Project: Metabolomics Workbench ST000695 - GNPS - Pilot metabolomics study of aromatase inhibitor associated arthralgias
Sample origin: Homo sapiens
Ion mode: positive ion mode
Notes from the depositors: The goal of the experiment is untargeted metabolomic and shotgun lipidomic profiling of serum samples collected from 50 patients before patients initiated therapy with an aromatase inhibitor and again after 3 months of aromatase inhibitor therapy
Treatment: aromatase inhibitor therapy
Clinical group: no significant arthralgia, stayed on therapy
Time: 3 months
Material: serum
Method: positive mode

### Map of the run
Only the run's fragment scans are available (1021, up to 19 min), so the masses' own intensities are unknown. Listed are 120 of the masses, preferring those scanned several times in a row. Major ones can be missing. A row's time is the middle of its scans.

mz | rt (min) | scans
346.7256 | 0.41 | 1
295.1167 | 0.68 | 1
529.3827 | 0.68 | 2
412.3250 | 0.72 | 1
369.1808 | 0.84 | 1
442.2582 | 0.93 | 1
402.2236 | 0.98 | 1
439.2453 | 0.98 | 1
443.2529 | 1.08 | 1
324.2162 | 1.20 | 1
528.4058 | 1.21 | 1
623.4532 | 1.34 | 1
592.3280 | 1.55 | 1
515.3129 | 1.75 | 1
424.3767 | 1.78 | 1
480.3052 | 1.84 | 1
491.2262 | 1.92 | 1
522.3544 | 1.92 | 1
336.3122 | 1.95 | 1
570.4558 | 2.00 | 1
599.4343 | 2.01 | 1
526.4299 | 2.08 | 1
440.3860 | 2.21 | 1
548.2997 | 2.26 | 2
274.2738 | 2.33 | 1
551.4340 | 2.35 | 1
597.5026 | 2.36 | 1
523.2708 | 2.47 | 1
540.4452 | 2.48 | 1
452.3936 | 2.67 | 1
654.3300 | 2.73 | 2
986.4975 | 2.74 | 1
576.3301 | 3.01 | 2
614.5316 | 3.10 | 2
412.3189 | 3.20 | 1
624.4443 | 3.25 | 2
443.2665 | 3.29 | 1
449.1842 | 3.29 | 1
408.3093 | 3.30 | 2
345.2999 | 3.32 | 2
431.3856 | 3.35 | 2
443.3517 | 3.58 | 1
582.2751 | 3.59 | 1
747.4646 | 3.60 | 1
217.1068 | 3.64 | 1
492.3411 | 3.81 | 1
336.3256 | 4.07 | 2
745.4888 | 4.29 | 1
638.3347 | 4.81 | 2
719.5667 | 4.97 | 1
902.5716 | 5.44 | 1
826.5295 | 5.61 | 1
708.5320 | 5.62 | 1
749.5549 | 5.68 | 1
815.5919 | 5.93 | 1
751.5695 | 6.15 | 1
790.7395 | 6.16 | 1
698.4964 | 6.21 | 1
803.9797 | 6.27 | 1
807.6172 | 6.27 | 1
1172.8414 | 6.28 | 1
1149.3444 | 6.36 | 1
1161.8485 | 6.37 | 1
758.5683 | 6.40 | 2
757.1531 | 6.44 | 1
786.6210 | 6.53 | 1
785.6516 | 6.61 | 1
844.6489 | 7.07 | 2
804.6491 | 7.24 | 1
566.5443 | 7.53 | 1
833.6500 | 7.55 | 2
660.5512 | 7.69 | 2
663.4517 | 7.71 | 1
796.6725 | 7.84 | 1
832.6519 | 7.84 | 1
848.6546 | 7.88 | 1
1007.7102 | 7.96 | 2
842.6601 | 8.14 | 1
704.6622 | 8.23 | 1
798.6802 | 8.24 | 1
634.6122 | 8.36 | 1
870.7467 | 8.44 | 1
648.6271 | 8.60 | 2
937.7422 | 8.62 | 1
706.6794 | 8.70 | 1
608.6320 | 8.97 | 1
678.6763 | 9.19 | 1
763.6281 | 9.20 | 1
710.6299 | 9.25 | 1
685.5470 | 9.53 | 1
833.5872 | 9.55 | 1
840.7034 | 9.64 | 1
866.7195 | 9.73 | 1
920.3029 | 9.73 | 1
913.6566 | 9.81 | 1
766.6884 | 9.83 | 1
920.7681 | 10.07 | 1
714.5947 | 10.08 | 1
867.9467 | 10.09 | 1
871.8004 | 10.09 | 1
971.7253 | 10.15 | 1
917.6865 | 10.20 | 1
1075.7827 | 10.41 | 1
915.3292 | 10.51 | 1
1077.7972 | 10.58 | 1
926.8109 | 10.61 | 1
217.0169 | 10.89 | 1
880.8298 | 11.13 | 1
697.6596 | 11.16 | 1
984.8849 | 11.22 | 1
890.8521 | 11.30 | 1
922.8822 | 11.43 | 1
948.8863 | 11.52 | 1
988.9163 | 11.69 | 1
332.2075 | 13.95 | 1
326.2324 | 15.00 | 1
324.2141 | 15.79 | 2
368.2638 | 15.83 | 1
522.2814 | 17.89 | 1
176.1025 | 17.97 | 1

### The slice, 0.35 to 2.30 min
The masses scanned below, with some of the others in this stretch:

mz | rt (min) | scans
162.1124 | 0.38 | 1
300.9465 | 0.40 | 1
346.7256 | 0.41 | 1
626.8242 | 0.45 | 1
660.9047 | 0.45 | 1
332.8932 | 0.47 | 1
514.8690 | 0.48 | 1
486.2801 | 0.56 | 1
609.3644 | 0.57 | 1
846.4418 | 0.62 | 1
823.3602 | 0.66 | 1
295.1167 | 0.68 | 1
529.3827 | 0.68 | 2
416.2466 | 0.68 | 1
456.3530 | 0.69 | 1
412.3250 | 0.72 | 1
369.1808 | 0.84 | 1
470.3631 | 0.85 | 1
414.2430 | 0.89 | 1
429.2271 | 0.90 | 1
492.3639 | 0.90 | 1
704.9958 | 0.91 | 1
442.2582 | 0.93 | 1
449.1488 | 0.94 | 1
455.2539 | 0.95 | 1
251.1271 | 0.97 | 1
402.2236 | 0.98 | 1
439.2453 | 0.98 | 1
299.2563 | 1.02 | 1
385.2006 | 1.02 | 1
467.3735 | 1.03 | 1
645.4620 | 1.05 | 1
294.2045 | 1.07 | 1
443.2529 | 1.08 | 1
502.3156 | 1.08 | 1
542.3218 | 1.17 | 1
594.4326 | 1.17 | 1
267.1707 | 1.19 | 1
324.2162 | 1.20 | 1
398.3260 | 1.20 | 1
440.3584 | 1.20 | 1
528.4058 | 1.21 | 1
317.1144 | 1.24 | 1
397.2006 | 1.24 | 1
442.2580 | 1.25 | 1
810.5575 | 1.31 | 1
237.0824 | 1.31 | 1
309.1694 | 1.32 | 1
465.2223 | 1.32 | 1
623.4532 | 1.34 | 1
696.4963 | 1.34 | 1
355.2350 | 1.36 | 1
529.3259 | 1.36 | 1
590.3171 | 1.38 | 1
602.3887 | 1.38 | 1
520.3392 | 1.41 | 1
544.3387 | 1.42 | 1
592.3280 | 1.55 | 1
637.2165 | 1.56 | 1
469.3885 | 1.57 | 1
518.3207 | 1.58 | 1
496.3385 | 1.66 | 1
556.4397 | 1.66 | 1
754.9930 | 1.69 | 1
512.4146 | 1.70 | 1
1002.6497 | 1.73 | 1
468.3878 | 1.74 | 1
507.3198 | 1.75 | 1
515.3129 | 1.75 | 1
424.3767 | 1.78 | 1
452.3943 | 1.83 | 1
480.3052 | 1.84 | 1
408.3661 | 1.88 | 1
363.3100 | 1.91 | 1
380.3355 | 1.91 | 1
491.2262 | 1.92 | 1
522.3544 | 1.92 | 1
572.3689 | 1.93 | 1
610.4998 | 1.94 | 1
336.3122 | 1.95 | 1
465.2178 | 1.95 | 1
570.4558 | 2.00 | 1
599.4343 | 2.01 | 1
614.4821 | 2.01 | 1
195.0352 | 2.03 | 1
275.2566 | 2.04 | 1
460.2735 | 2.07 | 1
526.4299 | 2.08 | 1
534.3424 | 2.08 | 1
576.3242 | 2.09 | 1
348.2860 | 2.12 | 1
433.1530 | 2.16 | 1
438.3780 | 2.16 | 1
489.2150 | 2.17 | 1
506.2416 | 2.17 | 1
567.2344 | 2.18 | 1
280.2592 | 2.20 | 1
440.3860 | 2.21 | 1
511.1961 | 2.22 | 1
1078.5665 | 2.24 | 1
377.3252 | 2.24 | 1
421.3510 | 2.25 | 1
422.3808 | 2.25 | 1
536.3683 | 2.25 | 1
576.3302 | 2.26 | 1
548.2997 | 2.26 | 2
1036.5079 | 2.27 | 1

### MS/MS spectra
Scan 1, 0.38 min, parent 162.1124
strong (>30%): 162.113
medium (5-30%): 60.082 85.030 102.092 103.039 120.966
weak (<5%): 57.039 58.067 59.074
Composition C7H16NO3+; not identified further. Estimated probability 1.00. Likely class: Organonitrogen compounds.
Peaks:
  m/z 85.030 C4H5O2+
  m/z 102.092 C5H12NO+
  m/z 103.039 C4H7O3+
  m/z 162.113 C7H16NO3+ precursor

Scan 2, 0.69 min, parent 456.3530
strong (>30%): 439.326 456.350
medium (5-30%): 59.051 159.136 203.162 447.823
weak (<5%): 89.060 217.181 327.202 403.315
Low-mass fragments fit 89.060 C4H9O2+.

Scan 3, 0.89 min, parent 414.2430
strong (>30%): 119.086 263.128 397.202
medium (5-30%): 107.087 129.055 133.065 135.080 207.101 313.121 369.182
Low-mass fragments fit 119.086 C9H11+, 107.087 C8H11+.

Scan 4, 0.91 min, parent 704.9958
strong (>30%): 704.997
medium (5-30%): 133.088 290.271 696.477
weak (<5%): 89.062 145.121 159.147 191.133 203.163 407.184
Unknown.

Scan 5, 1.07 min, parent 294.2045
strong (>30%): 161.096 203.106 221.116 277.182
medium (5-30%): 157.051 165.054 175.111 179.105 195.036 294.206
Composition C17H28NO3+; not identified further. Estimated probability 1.00.
Peaks:
  m/z 161.096 C11H13O+
  m/z 165.054 C9H9O3+
  m/z 175.111 C12H15O+
  m/z 221.116 C13H17O3+
  m/z 277.182 C17H25O3+
  m/z 294.206 C17H28NO3+ precursor

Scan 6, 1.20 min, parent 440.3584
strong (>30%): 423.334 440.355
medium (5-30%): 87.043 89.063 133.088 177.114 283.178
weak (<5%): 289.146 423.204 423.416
Composition C22H50NO7+; not identified further. Estimated probability 0.99. Likely class: Organooxygen compounds.
Peaks:
  m/z 87.043 C4H7O2+
  m/z 177.114 C8H17O4+
  m/z 283.178 C12H27O7+
  m/z 423.334 C22H47O7+
  m/z 440.355 C22H50NO7+ precursor

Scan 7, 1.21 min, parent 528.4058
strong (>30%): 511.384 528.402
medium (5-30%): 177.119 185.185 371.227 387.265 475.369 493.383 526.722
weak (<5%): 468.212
Mass differences fit NH3 to 511.384.

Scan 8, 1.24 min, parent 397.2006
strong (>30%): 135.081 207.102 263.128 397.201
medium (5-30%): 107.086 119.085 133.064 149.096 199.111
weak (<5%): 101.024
Best ion formula, uncertain: C24H29O5+. Estimated probability 0.58.
Peaks:
  m/z 101.024 C4H5O3+
  m/z 107.086 C8H11+
  m/z 119.085 C9H11+
  m/z 133.064 C9H9O+
  m/z 135.081 C9H11O+
  m/z 149.096 C10H13O+
  m/z 199.111 C14H15O+
  m/z 207.102 C12H15O3+
  m/z 263.128 C15H19O4+
  m/z 397.201 C24H29O5+ precursor
Structure candidates for C24H30O6 [M+H-H2O]+, most likely first:
  Dimethyldibenzylidene sorbitol, Cc1ccc(C2OC3COC(c4ccc(C)c(C)c4)OC3C(C(O)CO)O2)cc1C: 0.10
  Cc1cc(C)cc(C2OC3COC(c4cc(C)cc(C)c4)OC3C(C(O)CO)O2)c1: 0.03
  something else: 0.87

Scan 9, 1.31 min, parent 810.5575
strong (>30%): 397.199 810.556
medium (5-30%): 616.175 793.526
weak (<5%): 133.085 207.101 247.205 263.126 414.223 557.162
Best ion formula, uncertain: C41H80NO14+. A better scan would help confirm this. Estimated probability 0.60.
Peaks:
  m/z 263.126 C15H19O4+
  m/z 397.199 C24H29O5+
  m/z 793.526 C41H77O14+
  m/z 810.556 C41H80NO14+ precursor
Structure candidates for C41H76O14 [M+NH4]+, most likely first:
  CCCCCCCCCc1ccc(OCCOCCOCCOCCOCCOCCOCCOCCOCCOCCOCCOCCOCCO)cc1: 0.25
  something else: 0.75

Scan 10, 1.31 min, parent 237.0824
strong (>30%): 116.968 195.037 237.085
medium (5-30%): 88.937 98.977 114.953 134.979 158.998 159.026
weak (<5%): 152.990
Likely inorganic or metal-containing ion. Estimated probability 0.93.

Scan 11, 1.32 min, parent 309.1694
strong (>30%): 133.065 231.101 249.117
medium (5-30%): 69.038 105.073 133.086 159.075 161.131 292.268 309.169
C17H25O5+; most likely C17H24O5 as [M+H]+. No structure assigned. A better scan would help confirm this. Estimated probability 0.79.
Peaks:
  m/z 133.065 C9H9O+
  m/z 231.101 C14H15O3+
  m/z 309.169 C17H25O5+ precursor

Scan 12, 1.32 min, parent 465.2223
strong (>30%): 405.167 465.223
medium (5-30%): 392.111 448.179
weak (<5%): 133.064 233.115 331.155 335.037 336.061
Best ion formula, uncertain: C26H34NaO6+. This ion alone may not settle the call. Estimated probability 0.65.
Peaks:
  m/z 133.064 C9H9O+
  m/z 233.115 C12H18NaO3+
  m/z 405.167 C23H26NaO5+
  m/z 465.223 C26H34NaO6+ precursor

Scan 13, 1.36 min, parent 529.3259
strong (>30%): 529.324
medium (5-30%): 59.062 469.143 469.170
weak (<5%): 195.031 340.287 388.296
Best ion formula, uncertain: C30H45N2O6+. This ion alone may not settle the call.

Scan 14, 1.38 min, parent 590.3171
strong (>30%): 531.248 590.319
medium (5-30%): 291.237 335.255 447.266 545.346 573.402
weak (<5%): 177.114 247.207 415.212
Likely the lipid LPC 22:6 (C30H50NO7P, [M+Na]+). Estimated probability 0.70.
Peaks:
  m/z 247.207 C17H27O+
  m/z 335.255 C19H36NaO3+
  m/z 531.248 C27H41NaO7P+
  m/z 590.319 C30H50NNaO7P+ precursor

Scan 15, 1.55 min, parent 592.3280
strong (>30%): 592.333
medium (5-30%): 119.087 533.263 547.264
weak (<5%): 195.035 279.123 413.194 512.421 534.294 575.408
Low-mass fragments fit 119.087 C9H11+.

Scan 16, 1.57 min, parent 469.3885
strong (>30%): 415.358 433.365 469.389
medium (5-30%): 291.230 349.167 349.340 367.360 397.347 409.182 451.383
Mass differences fit H2O to 451.383, 3 H2O to 415.358.

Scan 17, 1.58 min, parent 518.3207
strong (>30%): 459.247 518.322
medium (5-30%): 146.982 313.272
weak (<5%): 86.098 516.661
Tentatively the lipid LPC 16:0 (C24H50NO7P, [M+Na]+). Estimated probability 0.63.
Peaks:
  m/z 146.982 C2H5NaO4P+
  m/z 313.272 C19H37O3+
  m/z 459.247 C21H41NaO7P+
  m/z 518.322 C24H50NNaO7P+ precursor

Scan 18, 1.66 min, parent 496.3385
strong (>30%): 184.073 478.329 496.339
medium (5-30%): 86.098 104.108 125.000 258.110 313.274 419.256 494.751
Appears at about the same time as scan 17, and together they fit one molecule, C24H50NO7P, as [M+Na]+ there and [M+H]+ here. Fragments are those of a lysophosphatidylcholine. Mass fits LPC 16:0, C24H50NO7P, as [M+H]+.
Peaks:
  m/z 86.098 C5H12N+
  m/z 104.108 C5H14NO+
  m/z 125.000 C2H6O4P+
  m/z 184.073 C5H15NO4P+
  m/z 258.110 C8H21NO6P+
  m/z 313.274 C19H37O3+
  m/z 419.256 C21H40O6P+
  m/z 478.329 C24H49NO6P+
  m/z 496.339 C24H51NO7P+ precursor

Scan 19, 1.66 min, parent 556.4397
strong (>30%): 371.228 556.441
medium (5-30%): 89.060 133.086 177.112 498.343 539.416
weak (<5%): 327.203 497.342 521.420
Tentatively Octaethylene glycol monododecyl ether, CCCCCCCCCCCCOCCOCCOCCOCCOCCOCCOCCOCCO or a related isomer (C28H58O9, [M+NH4]+). Estimated probability 0.59. Likely class: Organooxygen compounds.
Peaks:
  m/z 89.060 C4H9O2+
  m/z 133.086 C6H13O3+
  m/z 177.112 C8H17O4+
  m/z 327.203 C14H31O8+
  m/z 371.228 C16H35O9+
  m/z 539.416 C28H59O9+
  m/z 556.441 C28H62NO9+ precursor

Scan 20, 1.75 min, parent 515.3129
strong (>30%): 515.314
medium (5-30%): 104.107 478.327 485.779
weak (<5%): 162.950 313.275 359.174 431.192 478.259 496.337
Low-mass fragments fit 104.107 C5H14NO+.

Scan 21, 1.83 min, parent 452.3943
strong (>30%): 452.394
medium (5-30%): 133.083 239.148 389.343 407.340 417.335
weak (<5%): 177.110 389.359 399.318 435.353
Best ion formula, uncertain: C24H54NO6+.

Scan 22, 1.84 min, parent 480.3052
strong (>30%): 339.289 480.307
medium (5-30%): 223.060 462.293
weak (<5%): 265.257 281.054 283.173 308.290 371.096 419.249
lysophosphatidylethanolamine; LPE 18:1; C23H46NO7P; [M+H]+.
Peaks:
  m/z 339.289 C21H39O3+
  m/z 480.307 C23H47NO7P+ precursor

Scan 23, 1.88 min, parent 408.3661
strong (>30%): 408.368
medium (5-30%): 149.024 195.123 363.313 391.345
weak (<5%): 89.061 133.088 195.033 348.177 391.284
Tentatively 2-[2-[2-(2-tetradecoxyethoxy)ethoxy]ethoxy]ethanol, CCCCCCCCCCCCCCOCCOCCOCCOCCO or a related isomer (C22H46O5, [M+NH4]+). Estimated probability 0.56. Likely class: Organooxygen compounds. A better scan would help confirm this.
Peaks:
  m/z 195.123 C8H19O5+
  m/z 363.313 C20H43O5+
  m/z 391.345 C22H47O5+
  m/z 408.368 C22H50NO5+ precursor

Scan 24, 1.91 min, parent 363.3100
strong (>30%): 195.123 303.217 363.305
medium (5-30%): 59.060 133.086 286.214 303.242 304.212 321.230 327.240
Composition C20H43O5+; not identified further. A better scan would help confirm this.

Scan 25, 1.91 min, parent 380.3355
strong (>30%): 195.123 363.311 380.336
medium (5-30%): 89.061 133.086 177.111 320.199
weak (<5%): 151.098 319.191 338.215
Likely 3,6,9,12-Tetraoxatetracosan-1-ol, CCCCCCCCCCCCOCCOCCOCCOCCO or a close isomer (C20H42O5, [M+NH4]+). Estimated probability 0.79. Likely class: Organooxygen compounds.
Peaks:
  m/z 195.123 C8H19O5+
  m/z 363.311 C20H43O5+
  m/z 380.336 C20H46NO5+ precursor

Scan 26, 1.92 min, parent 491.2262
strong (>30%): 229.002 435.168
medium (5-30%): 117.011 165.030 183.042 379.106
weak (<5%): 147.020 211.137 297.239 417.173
Best ion formula, uncertain: C23H41O7P2+. Estimated probability 0.59. Likely class: Benzene and substituted derivatives.
Peaks:
  m/z 147.020 C5H8O3P+
  m/z 229.002 C5H11O6P2+
  m/z 379.106 C15H25O7P2+
  m/z 435.168 C19H33O7P2+

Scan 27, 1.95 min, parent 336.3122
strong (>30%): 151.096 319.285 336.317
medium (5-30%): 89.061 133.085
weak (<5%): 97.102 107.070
Tentatively Triethylene Glycol Monododecyl Ether, CCCCCCCCCCCCOCCOCCOCCO or a related isomer (C18H38O4, [M+NH4]+). A better scan would help confirm this. Estimated probability 0.51.
Peaks:
  m/z 151.096 C6H15O4+
  m/z 319.285 C18H39O4+

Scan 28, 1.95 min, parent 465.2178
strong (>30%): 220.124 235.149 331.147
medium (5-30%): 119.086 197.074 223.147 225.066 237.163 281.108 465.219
Low-mass fragments fit 119.086 C9H11+. Tentative formulas, best first: C27H33N2O3S+ 0.15.

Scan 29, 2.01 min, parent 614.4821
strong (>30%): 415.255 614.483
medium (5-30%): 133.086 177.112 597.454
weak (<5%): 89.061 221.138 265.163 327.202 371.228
C31H68NO10+; most likely C31H64O10 as [M+NH4]+. No structure assigned. Estimated probability 0.85.
Peaks:
  m/z 89.061 C4H9O2+
  m/z 133.086 C6H13O3+
  m/z 177.112 C8H17O4+
  m/z 221.138 C10H21O5+
  m/z 371.228 C16H35O9+
  m/z 415.255 C18H39O10+
  m/z 597.454 C31H65O10+
  m/z 614.483 C31H68NO10+ precursor
Structure candidates for C31H64O10 [M+NH4]+, most likely first:
  CCCCCCCCCCCCCOCCOCCOCCOCCOCCOCCOCCOCCOCCO: 0.05
  CCCCCCCC(CCCCC)OCCOCCOCCOCCOCCOCCOCCOCCOCCO: 0.05
  CCCCCCCCCCCC(C)OCCOCCOCCOCCOCCOCCOCCOCCOCCO (in silico): 0.03
  something else: 0.87

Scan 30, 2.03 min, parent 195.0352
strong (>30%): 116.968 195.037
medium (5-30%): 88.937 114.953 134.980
Likely inorganic or metal-containing ion. Estimated probability 0.80.

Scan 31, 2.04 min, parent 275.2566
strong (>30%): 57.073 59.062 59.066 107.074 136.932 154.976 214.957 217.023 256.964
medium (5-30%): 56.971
Best ion formula, uncertain: C16H35O3+. This spectrum alone may not be enough to confirm it.

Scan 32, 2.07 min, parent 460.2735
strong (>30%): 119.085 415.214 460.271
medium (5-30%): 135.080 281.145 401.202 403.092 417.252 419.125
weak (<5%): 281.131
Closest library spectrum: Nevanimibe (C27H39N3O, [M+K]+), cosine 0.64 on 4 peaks; too weak to name it.

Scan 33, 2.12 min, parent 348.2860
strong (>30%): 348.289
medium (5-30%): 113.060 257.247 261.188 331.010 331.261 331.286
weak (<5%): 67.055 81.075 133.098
Mass differences fit NH3 to 331.261. Low-mass fragments fit 67.055 C5H7+. Tentative formulas, best first: C22H38NO2+ 0.49.

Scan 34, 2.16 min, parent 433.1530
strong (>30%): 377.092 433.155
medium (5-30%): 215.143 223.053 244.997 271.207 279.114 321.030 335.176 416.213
Mass differences fit C4H8 to 377.092, H3PO4 to 335.176.

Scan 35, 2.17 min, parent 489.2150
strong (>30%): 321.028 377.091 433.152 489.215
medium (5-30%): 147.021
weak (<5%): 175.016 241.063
Best ion formula, uncertain: C23H39O7P2+. This ion alone may not settle the call. Estimated probability 0.80.
Peaks:
  m/z 147.021 C5H8O3P+
  m/z 321.028 C11H15O7P2+
  m/z 377.091 C15H23O7P2+
  m/z 433.152 C19H31O7P2+
  m/z 489.215 C23H39O7P2+ precursor

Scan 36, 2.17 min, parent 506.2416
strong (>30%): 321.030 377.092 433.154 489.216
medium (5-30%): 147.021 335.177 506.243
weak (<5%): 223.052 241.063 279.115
C23H42NO7P2+; most likely C23H38O7P2 as [M+NH4]+. No structure assigned. Estimated probability 0.81.
Peaks:
  m/z 147.021 C5H8O3P+
  m/z 321.030 C11H15O7P2+
  m/z 377.092 C15H23O7P2+
  m/z 433.154 C19H31O7P2+
  m/z 489.216 C23H39O7P2+
  m/z 506.243 C23H42NO7P2+ precursor
Structure candidates for C23H38O7P2 [M+NH4]+, most likely first:
  CC(C)(C)c1cc(C(C)(C)C)c(OP2OCC3(CO2)COP(=O)(O)OC3)c(C(C)(C)C)c1 (in silico): 0.18
  something else: 0.82

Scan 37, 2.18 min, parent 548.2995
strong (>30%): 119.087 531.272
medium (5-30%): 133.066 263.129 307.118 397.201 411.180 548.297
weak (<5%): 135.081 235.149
C33H42NO6+; most likely C33H38O6 as [M+NH4]+. No structure assigned. Estimated probability 0.90.
Peaks:
  m/z 119.087 C9H11+
  m/z 133.066 C9H9O+
  m/z 263.129 C15H19O4+
  m/z 307.118 C16H19O6+
  m/z 397.201 C24H29O5+
  m/z 411.180 C24H27O6+
  m/z 531.272 C33H39O6+
  m/z 548.297 C33H42NO6+ precursor

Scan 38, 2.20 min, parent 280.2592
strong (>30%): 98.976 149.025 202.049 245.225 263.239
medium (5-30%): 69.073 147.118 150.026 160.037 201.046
Best ion formula, uncertain: C18H34NO+.

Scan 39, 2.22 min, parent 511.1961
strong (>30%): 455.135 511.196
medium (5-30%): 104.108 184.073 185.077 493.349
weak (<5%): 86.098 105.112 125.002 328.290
Appears at about the same time as scan 36, and the two masses fit one molecule, C23H38O7P2, as [M+NH4]+ there and [M+Na]+ here. Going by this scan only: Mass differences fit C4H8 to 455.135. Low-mass fragments fit 104.108 C5H14NO+.

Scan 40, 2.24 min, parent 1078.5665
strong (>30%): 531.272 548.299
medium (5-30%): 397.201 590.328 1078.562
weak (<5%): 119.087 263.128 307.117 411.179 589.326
Comes out with scan 37, and the two masses fit one molecule, C33H38O6, as [M+NH4]+ there and [2M+NH4]+ here. So this ion is probably C66H80NO12+.

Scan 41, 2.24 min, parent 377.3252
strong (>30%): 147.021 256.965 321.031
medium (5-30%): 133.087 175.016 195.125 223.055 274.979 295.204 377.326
Best ion formula, uncertain: C21H45O5+.

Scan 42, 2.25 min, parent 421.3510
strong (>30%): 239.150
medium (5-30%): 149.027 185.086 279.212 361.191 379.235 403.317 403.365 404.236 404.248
Best ion formula, uncertain: C23H49O6+. A better scan would help confirm this.

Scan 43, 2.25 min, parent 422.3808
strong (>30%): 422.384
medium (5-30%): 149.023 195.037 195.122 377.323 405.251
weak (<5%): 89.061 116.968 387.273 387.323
Mass differences fit C2H7N to 377.323. Low-mass fragments fit 89.061 C4H9O2+.

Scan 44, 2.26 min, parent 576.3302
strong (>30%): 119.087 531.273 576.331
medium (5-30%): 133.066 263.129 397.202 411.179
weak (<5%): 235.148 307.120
Mass differences fit C2H7N to 531.273. Tentative formulas, best first: C35H46NO6+ 0.18.

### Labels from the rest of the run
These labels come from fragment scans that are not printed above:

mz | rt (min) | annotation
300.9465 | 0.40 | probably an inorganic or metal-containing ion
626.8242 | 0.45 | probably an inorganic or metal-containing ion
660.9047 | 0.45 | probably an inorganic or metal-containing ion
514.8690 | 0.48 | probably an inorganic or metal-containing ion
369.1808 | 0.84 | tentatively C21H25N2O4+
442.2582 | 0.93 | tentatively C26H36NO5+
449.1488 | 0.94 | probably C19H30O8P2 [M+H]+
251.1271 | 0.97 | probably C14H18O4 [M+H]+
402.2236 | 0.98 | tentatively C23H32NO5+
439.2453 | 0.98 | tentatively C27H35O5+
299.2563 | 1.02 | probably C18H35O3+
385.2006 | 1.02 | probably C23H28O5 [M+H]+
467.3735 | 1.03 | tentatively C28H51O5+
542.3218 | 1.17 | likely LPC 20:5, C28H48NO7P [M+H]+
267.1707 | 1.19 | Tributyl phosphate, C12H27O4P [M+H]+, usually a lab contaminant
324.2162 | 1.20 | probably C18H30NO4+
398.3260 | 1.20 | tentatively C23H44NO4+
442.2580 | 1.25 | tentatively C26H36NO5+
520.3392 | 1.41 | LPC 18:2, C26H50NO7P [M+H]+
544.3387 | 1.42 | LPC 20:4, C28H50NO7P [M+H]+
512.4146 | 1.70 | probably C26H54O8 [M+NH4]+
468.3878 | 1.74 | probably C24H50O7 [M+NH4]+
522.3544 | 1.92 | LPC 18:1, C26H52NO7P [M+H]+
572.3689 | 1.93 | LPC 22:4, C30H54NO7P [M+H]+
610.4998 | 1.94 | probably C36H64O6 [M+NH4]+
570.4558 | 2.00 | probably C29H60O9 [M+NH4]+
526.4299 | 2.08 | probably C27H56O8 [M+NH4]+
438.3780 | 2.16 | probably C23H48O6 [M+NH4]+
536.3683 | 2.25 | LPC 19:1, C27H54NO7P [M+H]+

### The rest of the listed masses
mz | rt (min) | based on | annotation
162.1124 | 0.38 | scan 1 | C7H16NO3+
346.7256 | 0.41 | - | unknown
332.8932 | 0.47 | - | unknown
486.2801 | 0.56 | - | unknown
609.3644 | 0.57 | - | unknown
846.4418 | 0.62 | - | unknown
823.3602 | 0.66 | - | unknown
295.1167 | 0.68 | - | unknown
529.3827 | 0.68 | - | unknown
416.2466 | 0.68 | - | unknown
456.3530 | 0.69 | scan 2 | unknown
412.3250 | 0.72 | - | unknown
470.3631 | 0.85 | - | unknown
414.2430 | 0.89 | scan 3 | unknown
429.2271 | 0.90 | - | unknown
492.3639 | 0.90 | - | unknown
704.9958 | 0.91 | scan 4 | unknown
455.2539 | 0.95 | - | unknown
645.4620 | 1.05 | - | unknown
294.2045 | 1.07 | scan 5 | C17H28NO3+
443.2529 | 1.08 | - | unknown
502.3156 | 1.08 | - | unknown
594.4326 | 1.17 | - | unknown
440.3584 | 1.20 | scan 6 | C22H50NO7+
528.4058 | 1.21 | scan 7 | unknown
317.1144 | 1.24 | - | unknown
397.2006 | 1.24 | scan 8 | tentatively C24H29O5+
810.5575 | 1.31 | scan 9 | tentatively C41H80NO14+
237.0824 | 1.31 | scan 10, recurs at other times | probably an inorganic or metal-containing ion (perhaps background, or a peak's tail)
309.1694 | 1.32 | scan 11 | probably C17H24O5 [M+H]+
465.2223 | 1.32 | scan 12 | tentatively C26H34NaO6+
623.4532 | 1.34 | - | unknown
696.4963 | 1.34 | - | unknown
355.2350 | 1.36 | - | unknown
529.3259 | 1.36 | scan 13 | tentatively C30H45N2O6+
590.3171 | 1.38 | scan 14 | likely LPC 22:6, C30H50NO7P [M+Na]+
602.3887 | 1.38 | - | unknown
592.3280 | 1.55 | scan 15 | unknown
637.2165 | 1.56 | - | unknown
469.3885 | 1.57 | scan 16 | unknown
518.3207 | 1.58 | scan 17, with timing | probably [M+Na]+ of the molecule that gives 496.3385 (LPC 16:0)
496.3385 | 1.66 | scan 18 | LPC 16:0, C24H50NO7P [M+H]+
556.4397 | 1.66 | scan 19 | tentatively Octaethylene glycol monododecyl ether or an isomer, C28H58O9 [M+NH4]+, usually a lab contaminant
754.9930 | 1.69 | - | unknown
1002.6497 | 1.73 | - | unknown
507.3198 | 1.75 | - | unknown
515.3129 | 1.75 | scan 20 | unknown
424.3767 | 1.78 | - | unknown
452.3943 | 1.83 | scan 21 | tentatively C24H54NO6+
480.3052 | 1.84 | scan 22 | LPE 18:1, C23H46NO7P [M+H]+
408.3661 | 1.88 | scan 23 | tentatively 2-[2-[2-(2-tetradecoxyethoxy)ethoxy]ethoxy]ethanol or an isomer, C22H46O5 [M+NH4]+, usually a lab contaminant
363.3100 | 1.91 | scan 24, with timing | probably [M+H]+ of the molecule that gives 380.3355 (likely 3,6,9,12-Tetraoxatetracosan-1-ol or an isomer), usually a lab contaminant
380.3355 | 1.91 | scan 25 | likely 3,6,9,12-Tetraoxatetracosan-1-ol or an isomer, C20H42O5 [M+NH4]+, usually a lab contaminant
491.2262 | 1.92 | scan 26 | tentatively C23H41O7P2+
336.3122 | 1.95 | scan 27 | tentatively Triethylene Glycol Monododecyl Ether or an isomer, C18H38O4 [M+NH4]+, usually a lab contaminant
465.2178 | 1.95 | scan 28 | unknown
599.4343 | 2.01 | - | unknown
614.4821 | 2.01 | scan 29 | probably C31H64O10 [M+NH4]+
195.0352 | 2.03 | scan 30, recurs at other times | probably an inorganic or metal-containing ion (perhaps background, or a peak's tail)
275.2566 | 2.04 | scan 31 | tentatively C16H35O3+
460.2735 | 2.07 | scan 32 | unknown
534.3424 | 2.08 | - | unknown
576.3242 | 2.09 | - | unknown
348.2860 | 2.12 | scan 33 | unknown
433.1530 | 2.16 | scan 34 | unknown
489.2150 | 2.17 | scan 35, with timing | probably [M+H]+ of the molecule that gives 506.2416 (C23H38O7P2)
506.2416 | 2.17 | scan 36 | probably C23H38O7P2 [M+NH4]+
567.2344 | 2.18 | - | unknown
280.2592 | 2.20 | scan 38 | tentatively C18H34NO+
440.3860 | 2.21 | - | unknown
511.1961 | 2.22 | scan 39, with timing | probably [M+Na]+ of the molecule that gives 506.2416 (C23H38O7P2)
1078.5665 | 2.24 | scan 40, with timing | probably [2M+NH4]+ of the molecule that gives 548.2997 (C33H38O6)
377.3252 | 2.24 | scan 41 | tentatively C21H45O5+
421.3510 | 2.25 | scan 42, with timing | probably [M+H]+ of the molecule that gives 438.3780 (C23H48O6)
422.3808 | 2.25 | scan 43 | unknown
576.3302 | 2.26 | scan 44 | unknown
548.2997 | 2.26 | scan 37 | probably C33H38O6 [M+NH4]+
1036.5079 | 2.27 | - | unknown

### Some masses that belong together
- At 1.66 min, 2 masses probably come from one molecule, LPC 16:0 (C24H50NO7P): 496.3385 [M+H]+ and 518.3207 [M+Na]+.
- At 1.91 min, 2 masses probably come from one molecule, likely 3,6,9,12-Tetraoxatetracosan-1-ol or an isomer (C20H42O5), usually a lab contaminant: 380.3355 [M+NH4]+ and 363.3100 [M+H]+.
- At 2.16 min, 2 masses probably come from one molecule, C23H48O6: 438.3780 [M+NH4]+ and 421.3510 [M+H]+.
- At 2.17 min, 3 masses probably come from one molecule, C23H38O7P2: 506.2416 [M+NH4]+, 489.2150 [M+H]+ and 511.1961 [M+Na]+.
- At 2.26 min, 2 masses probably come from one molecule, C33H38O6: 548.2997 [M+NH4]+ and 1078.5665 [2M+NH4]+.